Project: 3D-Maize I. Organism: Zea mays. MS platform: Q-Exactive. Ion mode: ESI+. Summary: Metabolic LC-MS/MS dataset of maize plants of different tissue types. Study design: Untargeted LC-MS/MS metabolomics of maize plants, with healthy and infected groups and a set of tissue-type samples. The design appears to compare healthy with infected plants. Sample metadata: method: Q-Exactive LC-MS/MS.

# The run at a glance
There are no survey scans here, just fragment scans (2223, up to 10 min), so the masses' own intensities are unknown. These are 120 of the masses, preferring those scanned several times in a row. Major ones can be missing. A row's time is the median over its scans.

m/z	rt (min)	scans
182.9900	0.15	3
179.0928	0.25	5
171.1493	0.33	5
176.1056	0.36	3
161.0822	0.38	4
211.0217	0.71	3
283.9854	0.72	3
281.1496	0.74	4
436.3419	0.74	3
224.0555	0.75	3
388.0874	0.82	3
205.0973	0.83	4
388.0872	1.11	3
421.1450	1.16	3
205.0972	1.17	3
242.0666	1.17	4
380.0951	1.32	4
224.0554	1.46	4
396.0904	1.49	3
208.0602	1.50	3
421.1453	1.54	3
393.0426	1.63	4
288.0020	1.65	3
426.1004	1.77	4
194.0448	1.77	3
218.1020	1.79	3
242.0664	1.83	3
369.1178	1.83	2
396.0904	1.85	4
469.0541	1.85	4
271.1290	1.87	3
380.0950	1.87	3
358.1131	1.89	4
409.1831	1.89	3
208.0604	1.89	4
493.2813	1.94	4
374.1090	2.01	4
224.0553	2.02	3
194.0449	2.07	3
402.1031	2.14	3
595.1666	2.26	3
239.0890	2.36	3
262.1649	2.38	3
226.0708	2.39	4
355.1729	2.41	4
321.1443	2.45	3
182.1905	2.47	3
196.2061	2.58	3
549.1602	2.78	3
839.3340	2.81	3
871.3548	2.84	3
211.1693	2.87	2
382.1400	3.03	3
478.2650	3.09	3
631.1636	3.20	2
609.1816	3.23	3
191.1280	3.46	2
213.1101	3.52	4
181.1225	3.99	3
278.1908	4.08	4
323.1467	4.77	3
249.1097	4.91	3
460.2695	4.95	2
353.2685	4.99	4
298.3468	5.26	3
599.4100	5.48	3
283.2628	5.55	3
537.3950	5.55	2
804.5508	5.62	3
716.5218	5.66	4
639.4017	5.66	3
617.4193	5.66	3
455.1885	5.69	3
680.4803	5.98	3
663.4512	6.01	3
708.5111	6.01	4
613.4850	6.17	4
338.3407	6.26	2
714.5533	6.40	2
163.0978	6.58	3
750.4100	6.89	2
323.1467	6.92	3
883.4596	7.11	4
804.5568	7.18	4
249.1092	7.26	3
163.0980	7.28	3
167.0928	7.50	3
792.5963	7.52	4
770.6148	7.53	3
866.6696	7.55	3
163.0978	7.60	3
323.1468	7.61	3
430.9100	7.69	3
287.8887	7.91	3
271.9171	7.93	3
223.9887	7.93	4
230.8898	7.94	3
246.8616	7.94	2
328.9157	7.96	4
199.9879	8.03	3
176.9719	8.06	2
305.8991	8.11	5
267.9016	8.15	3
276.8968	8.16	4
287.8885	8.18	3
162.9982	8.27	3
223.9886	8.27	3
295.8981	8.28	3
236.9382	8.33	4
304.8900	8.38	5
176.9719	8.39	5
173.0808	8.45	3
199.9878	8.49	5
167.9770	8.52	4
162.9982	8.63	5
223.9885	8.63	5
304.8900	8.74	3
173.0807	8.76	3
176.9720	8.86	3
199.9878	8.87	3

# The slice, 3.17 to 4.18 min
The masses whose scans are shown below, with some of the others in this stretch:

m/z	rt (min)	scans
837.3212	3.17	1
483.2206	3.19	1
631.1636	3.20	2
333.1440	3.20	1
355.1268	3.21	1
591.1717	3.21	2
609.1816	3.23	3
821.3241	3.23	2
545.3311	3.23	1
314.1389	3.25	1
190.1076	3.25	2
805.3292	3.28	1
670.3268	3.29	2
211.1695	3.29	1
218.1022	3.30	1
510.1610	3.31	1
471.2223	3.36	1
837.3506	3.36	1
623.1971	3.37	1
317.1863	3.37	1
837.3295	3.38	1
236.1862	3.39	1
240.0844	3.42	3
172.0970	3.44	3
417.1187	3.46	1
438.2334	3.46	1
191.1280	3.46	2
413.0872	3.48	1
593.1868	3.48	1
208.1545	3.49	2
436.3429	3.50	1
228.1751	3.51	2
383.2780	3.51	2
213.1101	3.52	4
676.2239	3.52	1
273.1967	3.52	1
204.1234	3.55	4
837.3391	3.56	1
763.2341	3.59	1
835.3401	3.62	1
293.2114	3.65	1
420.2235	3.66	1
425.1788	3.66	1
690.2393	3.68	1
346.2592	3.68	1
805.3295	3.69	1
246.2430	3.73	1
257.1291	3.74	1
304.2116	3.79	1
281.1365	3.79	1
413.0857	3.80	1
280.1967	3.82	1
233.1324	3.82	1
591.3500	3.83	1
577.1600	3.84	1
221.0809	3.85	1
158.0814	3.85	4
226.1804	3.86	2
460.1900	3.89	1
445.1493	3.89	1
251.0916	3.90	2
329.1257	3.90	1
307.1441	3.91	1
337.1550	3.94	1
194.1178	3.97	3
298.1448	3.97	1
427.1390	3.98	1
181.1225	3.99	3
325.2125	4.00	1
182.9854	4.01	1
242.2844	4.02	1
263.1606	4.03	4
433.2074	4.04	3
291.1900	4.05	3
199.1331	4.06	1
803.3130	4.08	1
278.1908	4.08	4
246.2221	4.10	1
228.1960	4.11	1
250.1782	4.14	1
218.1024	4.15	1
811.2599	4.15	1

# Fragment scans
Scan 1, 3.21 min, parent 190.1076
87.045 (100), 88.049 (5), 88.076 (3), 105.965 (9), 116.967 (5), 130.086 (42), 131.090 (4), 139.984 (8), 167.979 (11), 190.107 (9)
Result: Ion formula C8H16NO4+; adduct and structure open. Likely class: Carboxylic acids and derivatives.
Assigned peaks: m/z 87.045 C4H7O2+; m/z 130.086 C6H12NO2+ (C2H4O2 lost); m/z 190.107 C8H16NO4+ precursor

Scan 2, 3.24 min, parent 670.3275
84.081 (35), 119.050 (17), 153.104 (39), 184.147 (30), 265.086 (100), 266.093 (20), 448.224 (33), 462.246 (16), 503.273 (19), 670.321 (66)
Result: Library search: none. No confident formula. Fragments with one fitting formula: 84.081 C5H10N+.

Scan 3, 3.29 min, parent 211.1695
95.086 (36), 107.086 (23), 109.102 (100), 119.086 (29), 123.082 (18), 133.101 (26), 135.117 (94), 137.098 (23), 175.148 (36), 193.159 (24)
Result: Likely formula C13H22O2 ([M+H]+, ion C13H23O2+).
Assigned peaks: m/z 95.086 C7H11+; m/z 107.086 C8H11+; m/z 109.102 C8H13+; m/z 133.101 C10H13+; m/z 135.117 C10H15+ (C3H8O2 lost); m/z 175.148 C13H19+ (2 H2O lost); m/z 193.159 C13H21O+ (H2O lost)

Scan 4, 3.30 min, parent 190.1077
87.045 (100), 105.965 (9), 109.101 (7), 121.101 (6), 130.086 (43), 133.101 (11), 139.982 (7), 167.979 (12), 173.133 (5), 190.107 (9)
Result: Ion formula C8H16NO4+; adduct and structure open. Likely class: Carboxylic acids and derivatives.
Assigned peaks: m/z 87.045 C4H7O2+; m/z 130.086 C6H12NO2+ (C2H4O2 lost); m/z 190.107 C8H16NO4+ precursor

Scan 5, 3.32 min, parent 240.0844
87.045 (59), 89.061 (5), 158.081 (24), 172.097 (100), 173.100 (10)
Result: Likely formula C9H15NO5 ([M+Na]+, ion C9H15NNaO5+). Likely class: Carboxylic acids and derivatives. This ion alone may not settle the call.
Assigned peaks: m/z 87.045 C4H7O2+; m/z 158.081 C7H12NO3+ (C2H3NaO2 lost); m/z 172.097 C8H14NO3+ (CHNaO2 lost)

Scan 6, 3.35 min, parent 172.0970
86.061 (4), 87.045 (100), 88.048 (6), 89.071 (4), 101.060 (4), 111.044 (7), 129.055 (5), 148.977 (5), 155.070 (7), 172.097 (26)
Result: Ion formula C8H14NO3+; adduct and structure open.
Assigned peaks: m/z 87.045 C4H7O2+ (C4H7NO lost); m/z 101.060 C5H9O2+ (C3H5NO lost); m/z 111.044 C6H7O2+ (C2H7NO lost); m/z 129.055 C6H9O3+ (C2H5N lost); m/z 155.070 C8H11O3+ (NH3 lost); m/z 172.097 C8H14NO3+ precursor

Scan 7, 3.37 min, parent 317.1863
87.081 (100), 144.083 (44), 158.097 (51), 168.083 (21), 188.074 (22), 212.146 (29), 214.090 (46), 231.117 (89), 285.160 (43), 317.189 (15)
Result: Likely formula C18H24N2O3 ([M+H]+, ion C18H25N2O3+).

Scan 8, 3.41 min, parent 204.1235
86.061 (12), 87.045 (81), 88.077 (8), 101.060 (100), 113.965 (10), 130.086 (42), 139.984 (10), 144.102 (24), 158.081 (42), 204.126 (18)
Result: Ion formula C9H18NO4+; adduct and structure open. Likely class: Carboxylic acids and derivatives.
Assigned peaks: m/z 87.045 C4H7O2+; m/z 101.060 C5H9O2+; m/z 130.086 C6H12NO2+ (C3H6O2 lost); m/z 144.102 C7H14NO2+ (C2H4O2 lost); m/z 158.081 C7H12NO3+ (C2H6O lost); m/z 204.126 C9H18NO4+ precursor

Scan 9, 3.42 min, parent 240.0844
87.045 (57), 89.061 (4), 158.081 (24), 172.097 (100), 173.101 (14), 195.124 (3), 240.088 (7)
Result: Likely formula C9H15NO5 ([M+Na]+, ion C9H15NNaO5+). Likely class: Carboxylic acids and derivatives. This ion alone may not settle the call.
Assigned peaks: m/z 87.045 C4H7O2+; m/z 158.081 C7H12NO3+ (C2H3NaO2 lost); m/z 172.097 C8H14NO3+ (CHNaO2 lost); m/z 240.088 C9H15NNaO5+ precursor

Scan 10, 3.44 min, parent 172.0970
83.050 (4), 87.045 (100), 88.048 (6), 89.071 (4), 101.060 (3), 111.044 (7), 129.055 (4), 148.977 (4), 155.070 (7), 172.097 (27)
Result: Ion formula C8H14NO3+; adduct and structure open.
Assigned peaks: m/z 87.045 C4H7O2+ (C4H7NO lost); m/z 111.044 C6H7O2+ (C2H7NO lost); m/z 129.055 C6H9O3+ (C2H5N lost); m/z 155.070 C8H11O3+ (NH3 lost); m/z 172.097 C8H14NO3+ precursor

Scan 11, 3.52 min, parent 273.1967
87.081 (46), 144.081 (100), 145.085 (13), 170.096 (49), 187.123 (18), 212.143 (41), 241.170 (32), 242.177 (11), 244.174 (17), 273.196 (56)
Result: Likely formula C17H24N2O ([M+H]+, ion C17H25N2O+).
Assigned peaks: m/z 87.081 C5H11O+; m/z 144.081 C10H10N+; m/z 170.096 C12H12N+; m/z 187.123 C12H15N2+ (C5H10O lost); m/z 212.143 C15H18N+ (C2H7NO lost); m/z 241.170 C16H21N2+ (CH4O lost); m/z 242.177 C16H22N2+•; m/z 273.196 C17H25N2O+ precursor

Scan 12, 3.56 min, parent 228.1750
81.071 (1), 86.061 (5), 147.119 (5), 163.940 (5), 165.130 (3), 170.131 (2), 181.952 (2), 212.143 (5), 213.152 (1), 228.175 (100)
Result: Ion formula probably C16H22N+. This spectrum alone may not be enough to confirm it.

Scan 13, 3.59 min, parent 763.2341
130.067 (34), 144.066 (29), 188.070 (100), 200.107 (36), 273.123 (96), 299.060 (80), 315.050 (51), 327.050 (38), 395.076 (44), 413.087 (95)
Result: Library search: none. No confident formula. Fragments with one fitting formula: 144.066 C6H10NO3+.

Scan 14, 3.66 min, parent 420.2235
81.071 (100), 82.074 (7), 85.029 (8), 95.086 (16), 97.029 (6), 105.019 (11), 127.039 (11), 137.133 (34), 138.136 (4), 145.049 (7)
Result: Likely formula C19H30O9 ([M+NH4]+, ion C19H34NO9+).
Possible structures for C19H30O9 [M+NH4]+ (probability): C=CC(C)(CCC=C(C)C)OC1OC(COC(=O)CC(=O)O)C(O)C(O)C1O: 0.44; CC(C)=CCCC(C)=CCOC1OC(COC(=O)CC(=O)O)C(O)C(O)C1O: 0.33; something else: 0.23
Assigned peaks: m/z 81.071 C6H9+; m/z 85.029 C4H5O2+; m/z 95.086 C7H11+; m/z 97.029 C5H5O2+; m/z 105.019 C3H5O4+; m/z 127.039 C6H7O3+; m/z 137.133 C10H17+; m/z 145.049 C6H9O4+

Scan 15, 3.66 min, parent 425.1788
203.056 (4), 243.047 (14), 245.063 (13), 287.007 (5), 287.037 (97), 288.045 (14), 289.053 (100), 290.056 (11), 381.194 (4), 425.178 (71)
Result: Elutes with scan 14, and the two masses fit one molecule, C19H30O9, as [M+NH4]+ there and [M+Na]+ here. So this ion is probably C19H30NaO9+.
Possible structures for C19H30O9 [M+Na]+ (probability): C=CC(C)(CCC=C(C)C)OC1OC(COC(=O)CC(=O)O)C(O)C(O)C1O: 0.49; CC(C)=CCCC(C)=CCOC1OC(COC(=O)CC(=O)O)C(O)C(O)C1O: 0.18; something else: 0.33
Assigned peaks: m/z 203.056 C8H11O6+; m/z 243.047 C8H12NaO7+; m/z 245.063 C8H14NaO7+; m/z 287.037 C9H12NaO9+; m/z 289.053 C9H14NaO9+; m/z 425.178 C19H30NaO9+ precursor

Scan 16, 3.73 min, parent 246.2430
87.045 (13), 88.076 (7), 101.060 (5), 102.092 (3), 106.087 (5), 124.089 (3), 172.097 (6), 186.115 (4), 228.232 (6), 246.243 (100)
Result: Ion formula C14H32NO2+; adduct and structure open. Likely class: Fatty Acyls.
Assigned peaks: m/z 87.045 C4H7O2+; m/z 101.060 C5H9O2+; m/z 228.232 C14H30NO+ (H2O lost); m/z 246.243 C14H32NO2+ precursor

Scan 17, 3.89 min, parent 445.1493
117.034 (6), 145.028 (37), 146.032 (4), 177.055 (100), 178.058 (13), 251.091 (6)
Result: [M+H]+ of C23H24O9; best candidate, uncertain: Diferuloyl glycerol, COc1cc(C=CC(=O)OCC(O)COC(=O)C=Cc2ccc(O)c(OC)c2)ccc1O. Likely class: Cinnamic acids and derivatives.
Possible structures for C23H24O9 [M+H]+ (probability): Diferuloyl glycerol, COc1cc(C=CC(=O)OCC(O)COC(=O)C=Cc2ccc(O)c(OC)c2)ccc1O: 0.61; 1,2-diferuloyl-glycerol, COc1cc(C=CC(=O)OCC(CO)OC(=O)C=Cc2ccc(O)c(OC)c2)ccc1O: 0.26; something else: 0.13
Assigned peaks: m/z 117.034 C8H5O+; m/z 145.028 C9H5O2+; m/z 177.055 C10H9O3+; m/z 251.091 C13H15O5+

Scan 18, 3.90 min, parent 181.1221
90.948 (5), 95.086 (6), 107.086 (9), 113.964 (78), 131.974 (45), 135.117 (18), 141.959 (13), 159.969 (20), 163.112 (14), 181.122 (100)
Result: Ion formula C11H17O2+; adduct and structure open. A better scan would help confirm this. Much of the strong signal is not assigned to this ion.

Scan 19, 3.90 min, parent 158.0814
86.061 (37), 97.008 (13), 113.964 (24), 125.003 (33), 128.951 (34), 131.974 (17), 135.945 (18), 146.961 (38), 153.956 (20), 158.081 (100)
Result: Ion formula probably C7H12NO3+. This ion alone may not settle the call. Much of the strong signal is not assigned to this ion.

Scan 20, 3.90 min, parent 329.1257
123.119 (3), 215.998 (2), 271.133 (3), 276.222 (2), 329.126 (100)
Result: Ion formula C19H18N2NaO2+; adduct and structure open. This ion alone may not settle the call.

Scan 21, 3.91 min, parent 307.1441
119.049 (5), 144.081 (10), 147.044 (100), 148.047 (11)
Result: [M+H]+ of C19H18N2O2; best candidate, uncertain: O=C(C=Cc1ccc(O)cc1)NCCc1c[nH]c2ccccc12.
Possible structures for C19H18N2O2 [M+H]+ (probability): O=C(C=Cc1ccc(O)cc1)NCCc1c[nH]c2ccccc12: 0.57; O=C(C=Cc1ccc(O)cc1)NCCc1cc2ccccc2[nH]1: 0.03; something else: 0.40
Assigned peaks: m/z 119.049 C8H7O+; m/z 144.081 C10H10N+; m/z 147.044 C9H7O2+

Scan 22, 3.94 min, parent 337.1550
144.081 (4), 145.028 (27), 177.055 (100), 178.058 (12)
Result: Likely COc1cc(C=CC(=O)NCCc2c[nH]c3ccccc23)ccc1O (C20H20N2O3, [M+H]+).
Possible structures for C20H20N2O3 [M+H]+ (probability): COc1cc(C=CC(=O)NCCc2c[nH]c3ccccc23)ccc1O: 0.76; something else: 0.24
Assigned peaks: m/z 144.081 C10H10N+ (piece *CCc1c[nH]c2ccccc12); m/z 145.028 C9H5O2+; m/z 177.055 C10H9O3+ feruloyl acylium

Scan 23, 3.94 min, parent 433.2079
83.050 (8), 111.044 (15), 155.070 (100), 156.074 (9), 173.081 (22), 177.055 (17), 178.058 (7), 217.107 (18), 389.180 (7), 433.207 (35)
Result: [M+H]+ of C20H32O10; best candidate, uncertain: 1,4,7,14,17,20-hexaoxacyclohexacosane-8,13,21,26-tetrone, O=C1CCCCC(=O)OCCOCCOC(=O)CCCCC(=O)OCCOCCO1. Likely class: Carboxylic acids and derivatives.
Possible structures for C20H32O10 [M+H]+ (probability): 1,4,7,14,17,20-hexaoxacyclohexacosane-8,13,21,26-tetrone, O=C1CCCCC(=O)OCCOCCOC(=O)CCCCC(=O)OCCOCCO1: 0.66; something else: 0.34
Assigned peaks: m/z 83.050 C5H7O+; m/z 111.044 C6H7O2+; m/z 155.070 C8H11O3+; m/z 173.081 C8H13O4+; m/z 177.055 C10H9O3+; m/z 217.107 C10H17O5+; m/z 389.180 C18H29O9+ (C2H4O lost); m/z 433.207 C20H33O10+ precursor

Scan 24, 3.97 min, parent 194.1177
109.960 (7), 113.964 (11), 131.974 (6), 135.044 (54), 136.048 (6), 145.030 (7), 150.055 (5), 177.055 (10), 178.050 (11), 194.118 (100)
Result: Ion formula probably C11H16NO2+.

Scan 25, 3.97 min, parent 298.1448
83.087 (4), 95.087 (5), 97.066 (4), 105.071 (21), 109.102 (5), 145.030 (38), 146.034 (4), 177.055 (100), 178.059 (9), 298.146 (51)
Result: Ion formula probably C18H20NO3+. A better scan would help confirm this.
Assigned peaks: m/z 109.102 C8H13+; m/z 177.055 C10H9O3+; m/z 298.146 C18H20NO3+ precursor

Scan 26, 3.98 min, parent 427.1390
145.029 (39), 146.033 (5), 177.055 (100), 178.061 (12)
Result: Ion formula probably C23H23O8+.
Possible structures (probability): Diferuloyl glycerol, COc1cc(C=CC(=O)OCC(O)COC(=O)C=Cc2ccc(O)c(OC)c2)ccc1O as [M+H-H2O]+: 0.24; COc1cc(C=CC(=O)C(CC(=O)O)=C(O)C=Cc2ccc(O)c(OC)c2)ccc1O as [M+H]+: 0.05; 1,2-diferuloyl-glycerol, COc1cc(C=CC(=O)OCC(CO)OC(=O)C=Cc2ccc(O)c(OC)c2)ccc1O as [M+H-H2O]+: 0.04; something else: 0.67
Assigned peaks: m/z 145.029 C9H5O2+; m/z 177.055 C10H9O3+

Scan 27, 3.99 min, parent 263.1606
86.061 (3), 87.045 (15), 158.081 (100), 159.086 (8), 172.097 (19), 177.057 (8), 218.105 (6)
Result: Ion formula probably C11H23N2O5+.
Possible structures (probability): NCCOCCOCCNC(=O)CCCC(=O)O as [M+H]+: 0.06; 2-(butanoylamino)-5-ethoxy-5-oxopentanoic acid, CCCC(=O)NC(CCC(=O)OCC)C(=O)O as [M+NH4]+: 0.06; something else: 0.88
Assigned peaks: m/z 87.045 C4H7O2+; m/z 158.081 C7H12NO3+; m/z 172.097 C8H14NO3+ (C3H9NO2 lost)

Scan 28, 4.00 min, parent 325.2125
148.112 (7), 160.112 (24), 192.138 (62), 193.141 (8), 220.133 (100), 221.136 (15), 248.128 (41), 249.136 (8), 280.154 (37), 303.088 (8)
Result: Likely formula C17H25NO4 ([M+NH4]+, ion C17H29N2O4+).
Possible structures for C17H25NO4 [M+NH4]+ (probability): COCC(=O)N(c1c(C)cccc1C)C(C)C(=O)OC(C)C: 0.34; something else: 0.66
Assigned peaks: m/z 148.112 C10H14N+; m/z 160.112 C11H14N+; m/z 192.138 C12H18NO+; m/z 220.133 C13H18NO2+; m/z 248.128 C14H18NO3+; m/z 280.154 C15H22NO4+ (C2H7N lost)

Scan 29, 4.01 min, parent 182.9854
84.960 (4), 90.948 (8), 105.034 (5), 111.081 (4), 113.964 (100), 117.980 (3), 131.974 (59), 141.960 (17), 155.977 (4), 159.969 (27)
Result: Likely inorganic or metal-containing ion.

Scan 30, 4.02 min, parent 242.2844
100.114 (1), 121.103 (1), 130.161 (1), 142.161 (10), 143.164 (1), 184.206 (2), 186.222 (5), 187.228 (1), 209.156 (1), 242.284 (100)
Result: Ion formula C16H36N+; adduct and structure open. A better scan would help confirm this.

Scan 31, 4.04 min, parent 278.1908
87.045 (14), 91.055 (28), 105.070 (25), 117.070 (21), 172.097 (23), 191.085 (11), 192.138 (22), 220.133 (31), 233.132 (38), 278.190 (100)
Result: Ion formula C20H24N+; adduct and structure open. A better scan would help confirm this.
Assigned peaks: m/z 91.055 C7H7+; m/z 105.070 C8H9+; m/z 117.070 C9H9+; m/z 191.085 C15H11+ (C5H13N lost); m/z 233.132 C18H17+ (C2H7N lost); m/z 278.190 C20H24N+ precursor

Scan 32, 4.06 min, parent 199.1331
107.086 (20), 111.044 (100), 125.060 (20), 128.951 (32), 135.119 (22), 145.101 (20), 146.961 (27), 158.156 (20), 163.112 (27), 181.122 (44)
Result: Likely formula C11H18O3 ([M+H]+, ion C11H19O3+).
Assigned peaks: m/z 107.086 C8H11+ (C3H8O3 lost); m/z 111.044 C6H7O2+ (C5H12O lost); m/z 125.060 C7H9O2+ (C4H10O lost); m/z 145.101 C11H13+ (3 H2O lost); m/z 163.112 C11H15O+ (2 H2O lost); m/z 181.122 C11H17O2+ (H2O lost)

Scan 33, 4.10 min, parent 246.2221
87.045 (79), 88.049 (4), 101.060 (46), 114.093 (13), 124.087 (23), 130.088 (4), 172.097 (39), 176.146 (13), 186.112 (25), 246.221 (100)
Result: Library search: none. No confident formula.

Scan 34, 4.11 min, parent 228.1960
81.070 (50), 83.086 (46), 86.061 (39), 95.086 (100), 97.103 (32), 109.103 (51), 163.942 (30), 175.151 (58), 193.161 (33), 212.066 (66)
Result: Ion formula C13H26NO2+; adduct and structure open.

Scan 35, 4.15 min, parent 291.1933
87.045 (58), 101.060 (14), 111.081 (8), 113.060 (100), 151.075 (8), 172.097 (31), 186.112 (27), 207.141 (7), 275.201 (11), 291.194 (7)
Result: Ion formula probably C18H27O3+.
Assigned peaks: m/z 87.045 C4H7O2+; m/z 101.060 C5H9O2+; m/z 111.081 C7H11O+; m/z 113.060 C6H9O2+; m/z 151.075 C9H11O2+; m/z 291.194 C18H27O3+ precursor

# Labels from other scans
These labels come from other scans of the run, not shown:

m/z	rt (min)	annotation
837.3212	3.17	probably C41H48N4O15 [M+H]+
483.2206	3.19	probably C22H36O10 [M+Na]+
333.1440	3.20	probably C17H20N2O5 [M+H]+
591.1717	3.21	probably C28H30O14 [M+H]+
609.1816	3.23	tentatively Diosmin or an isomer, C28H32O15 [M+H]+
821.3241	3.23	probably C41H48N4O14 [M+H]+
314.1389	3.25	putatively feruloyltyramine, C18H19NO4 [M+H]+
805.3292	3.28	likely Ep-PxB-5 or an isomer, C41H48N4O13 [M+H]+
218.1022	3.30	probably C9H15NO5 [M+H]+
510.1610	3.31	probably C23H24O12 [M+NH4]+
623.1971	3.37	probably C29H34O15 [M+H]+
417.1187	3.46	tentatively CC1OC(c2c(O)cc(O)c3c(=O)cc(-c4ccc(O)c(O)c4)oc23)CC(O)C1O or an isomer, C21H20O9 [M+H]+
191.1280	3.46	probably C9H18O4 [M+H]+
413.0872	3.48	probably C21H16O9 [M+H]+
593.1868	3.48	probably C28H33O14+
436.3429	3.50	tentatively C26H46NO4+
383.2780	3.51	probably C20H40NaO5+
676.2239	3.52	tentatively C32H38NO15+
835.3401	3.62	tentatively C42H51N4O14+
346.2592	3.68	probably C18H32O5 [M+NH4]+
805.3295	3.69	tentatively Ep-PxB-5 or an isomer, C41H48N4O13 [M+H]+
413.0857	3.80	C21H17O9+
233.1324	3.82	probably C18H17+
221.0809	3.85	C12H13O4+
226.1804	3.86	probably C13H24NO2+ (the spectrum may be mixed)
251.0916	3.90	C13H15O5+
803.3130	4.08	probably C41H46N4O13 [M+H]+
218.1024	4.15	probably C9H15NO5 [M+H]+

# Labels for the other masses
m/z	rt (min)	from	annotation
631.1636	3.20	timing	probably [M+Na]+ of the molecule that gives 609.1816 (tentatively Diosmin or an isomer)
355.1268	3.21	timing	probably [M+Na]+ of the molecule that gives 333.1440 (C17H20N2O5)
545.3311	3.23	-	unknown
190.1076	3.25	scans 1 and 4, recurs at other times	C8H16NO4+ (perhaps background, or a peak's tail)
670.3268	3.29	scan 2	unknown
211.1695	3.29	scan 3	probably C13H22O2 [M+H]+
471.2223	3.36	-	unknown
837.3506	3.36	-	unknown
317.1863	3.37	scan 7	probably C18H24N2O3 [M+H]+
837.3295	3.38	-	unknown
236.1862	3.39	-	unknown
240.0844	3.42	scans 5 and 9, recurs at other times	probably C9H15NO5 [M+Na]+ (perhaps background, or a peak's tail)
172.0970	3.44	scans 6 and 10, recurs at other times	C8H14NO3+ (perhaps background, or a peak's tail)
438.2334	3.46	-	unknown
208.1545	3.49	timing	probably [M+NH4]+ of the molecule that gives 191.1280 (C9H18O4)
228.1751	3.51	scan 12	tentatively C16H22N+
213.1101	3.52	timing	probably [M+Na]+ of the molecule that gives 191.1280 (C9H18O4)
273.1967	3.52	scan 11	probably C17H24N2O [M+H]+
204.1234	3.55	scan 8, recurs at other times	C9H18NO4+ (perhaps background, or a peak's tail)
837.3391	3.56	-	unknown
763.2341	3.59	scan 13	unknown
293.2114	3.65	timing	probably [M+H-2H2O]+ of the molecule that gives 346.2592 (C18H32O5)
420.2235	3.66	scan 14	probably C19H30O9 [M+NH4]+
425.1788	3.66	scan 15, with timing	probably [M+Na]+ of the molecule that gives 420.2235 (C19H30O9)
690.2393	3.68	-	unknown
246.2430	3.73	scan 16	C14H32NO2+
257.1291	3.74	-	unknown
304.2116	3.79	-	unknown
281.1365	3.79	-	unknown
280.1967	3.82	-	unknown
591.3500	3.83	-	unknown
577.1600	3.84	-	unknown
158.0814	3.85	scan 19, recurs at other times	tentatively C7H12NO3+ (the spectrum may be mixed) (perhaps background, or a peak's tail)
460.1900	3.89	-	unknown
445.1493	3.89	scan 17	tentatively Diferuloyl glycerol, C23H24O9 [M+H]+
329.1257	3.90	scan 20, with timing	probably [M+Na]+ of the molecule that gives 307.1441 (tentatively O=C(C=Cc1ccc(O)cc1)NCCc1c[nH]c2ccccc12)
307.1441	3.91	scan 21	tentatively O=C(C=Cc1ccc(O)cc1)NCCc1c[nH]c2ccccc12, C19H18N2O2 [M+H]+
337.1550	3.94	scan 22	likely COc1cc(C=CC(=O)NCCc2c[nH]c3ccccc23)ccc1O, C20H20N2O3 [M+H]+
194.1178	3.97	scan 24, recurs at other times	tentatively C11H16NO2+ (perhaps background, or a peak's tail)
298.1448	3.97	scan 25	tentatively C18H20NO3+
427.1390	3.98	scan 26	tentatively C23H23O8+
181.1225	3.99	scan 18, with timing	probably [M+H-H2O]+ of the molecule that gives 199.1331 (C11H18O3)
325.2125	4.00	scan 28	probably C17H25NO4 [M+NH4]+
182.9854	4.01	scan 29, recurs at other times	probably an inorganic or metal-containing ion (perhaps background, or a peak's tail)
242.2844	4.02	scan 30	probably C16H36N+
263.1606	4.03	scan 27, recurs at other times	tentatively C11H23N2O5+ (perhaps background, or a peak's tail)
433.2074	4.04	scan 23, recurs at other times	tentatively 1,4,7,14,17,20-hexaoxacyclohexacosane-8,13,21,26-tetrone, C20H32O10 [M+H]+, usually a lab contaminant (perhaps background, or a peak's tail)
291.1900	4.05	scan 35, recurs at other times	tentatively C18H27O3+ (perhaps background, or a peak's tail)
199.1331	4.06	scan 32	probably C11H18O3 [M+H]+
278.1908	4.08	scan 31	probably C20H24N+
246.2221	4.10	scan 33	unknown
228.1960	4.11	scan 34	probably C13H26NO2+
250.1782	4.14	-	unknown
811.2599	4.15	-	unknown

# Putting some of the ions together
- At 3.20 min, 2 masses probably come from one molecule, C17H20N2O5: 333.1440 [M+H]+ and 355.1268 [M+Na]+.
- At 3.23 min, 2 masses probably come from one molecule, tentatively Diosmin or an isomer (C28H32O15): 609.1816 [M+H]+ and 631.1636 [M+Na]+.
- At 3.46 min, 3 masses probably come from one molecule, C9H18O4: 191.1280 [M+H]+, 213.1101 [M+Na]+ and 208.1545 [M+NH4]+.
- At 3.66 min, 2 masses probably come from one molecule, C19H30O9: 420.2235 [M+NH4]+ and 425.1788 [M+Na]+.
- At 3.68 min, 2 masses probably come from one molecule, C18H32O5: 346.2592 [M+NH4]+ and 293.2114 [M+H-2H2O]+.
- At 3.91 min, 2 masses probably come from one molecule, tentatively O=C(C=Cc1ccc(O)cc1)NCCc1c[nH]c2ccccc12 (C19H18N2O2): 307.1441 [M+H]+ and 329.1257 [M+Na]+.
- At 4.06 min, 2 masses probably come from one molecule, C11H18O3: 199.1331 [M+H]+ and 181.1225 [M+H-H2O]+.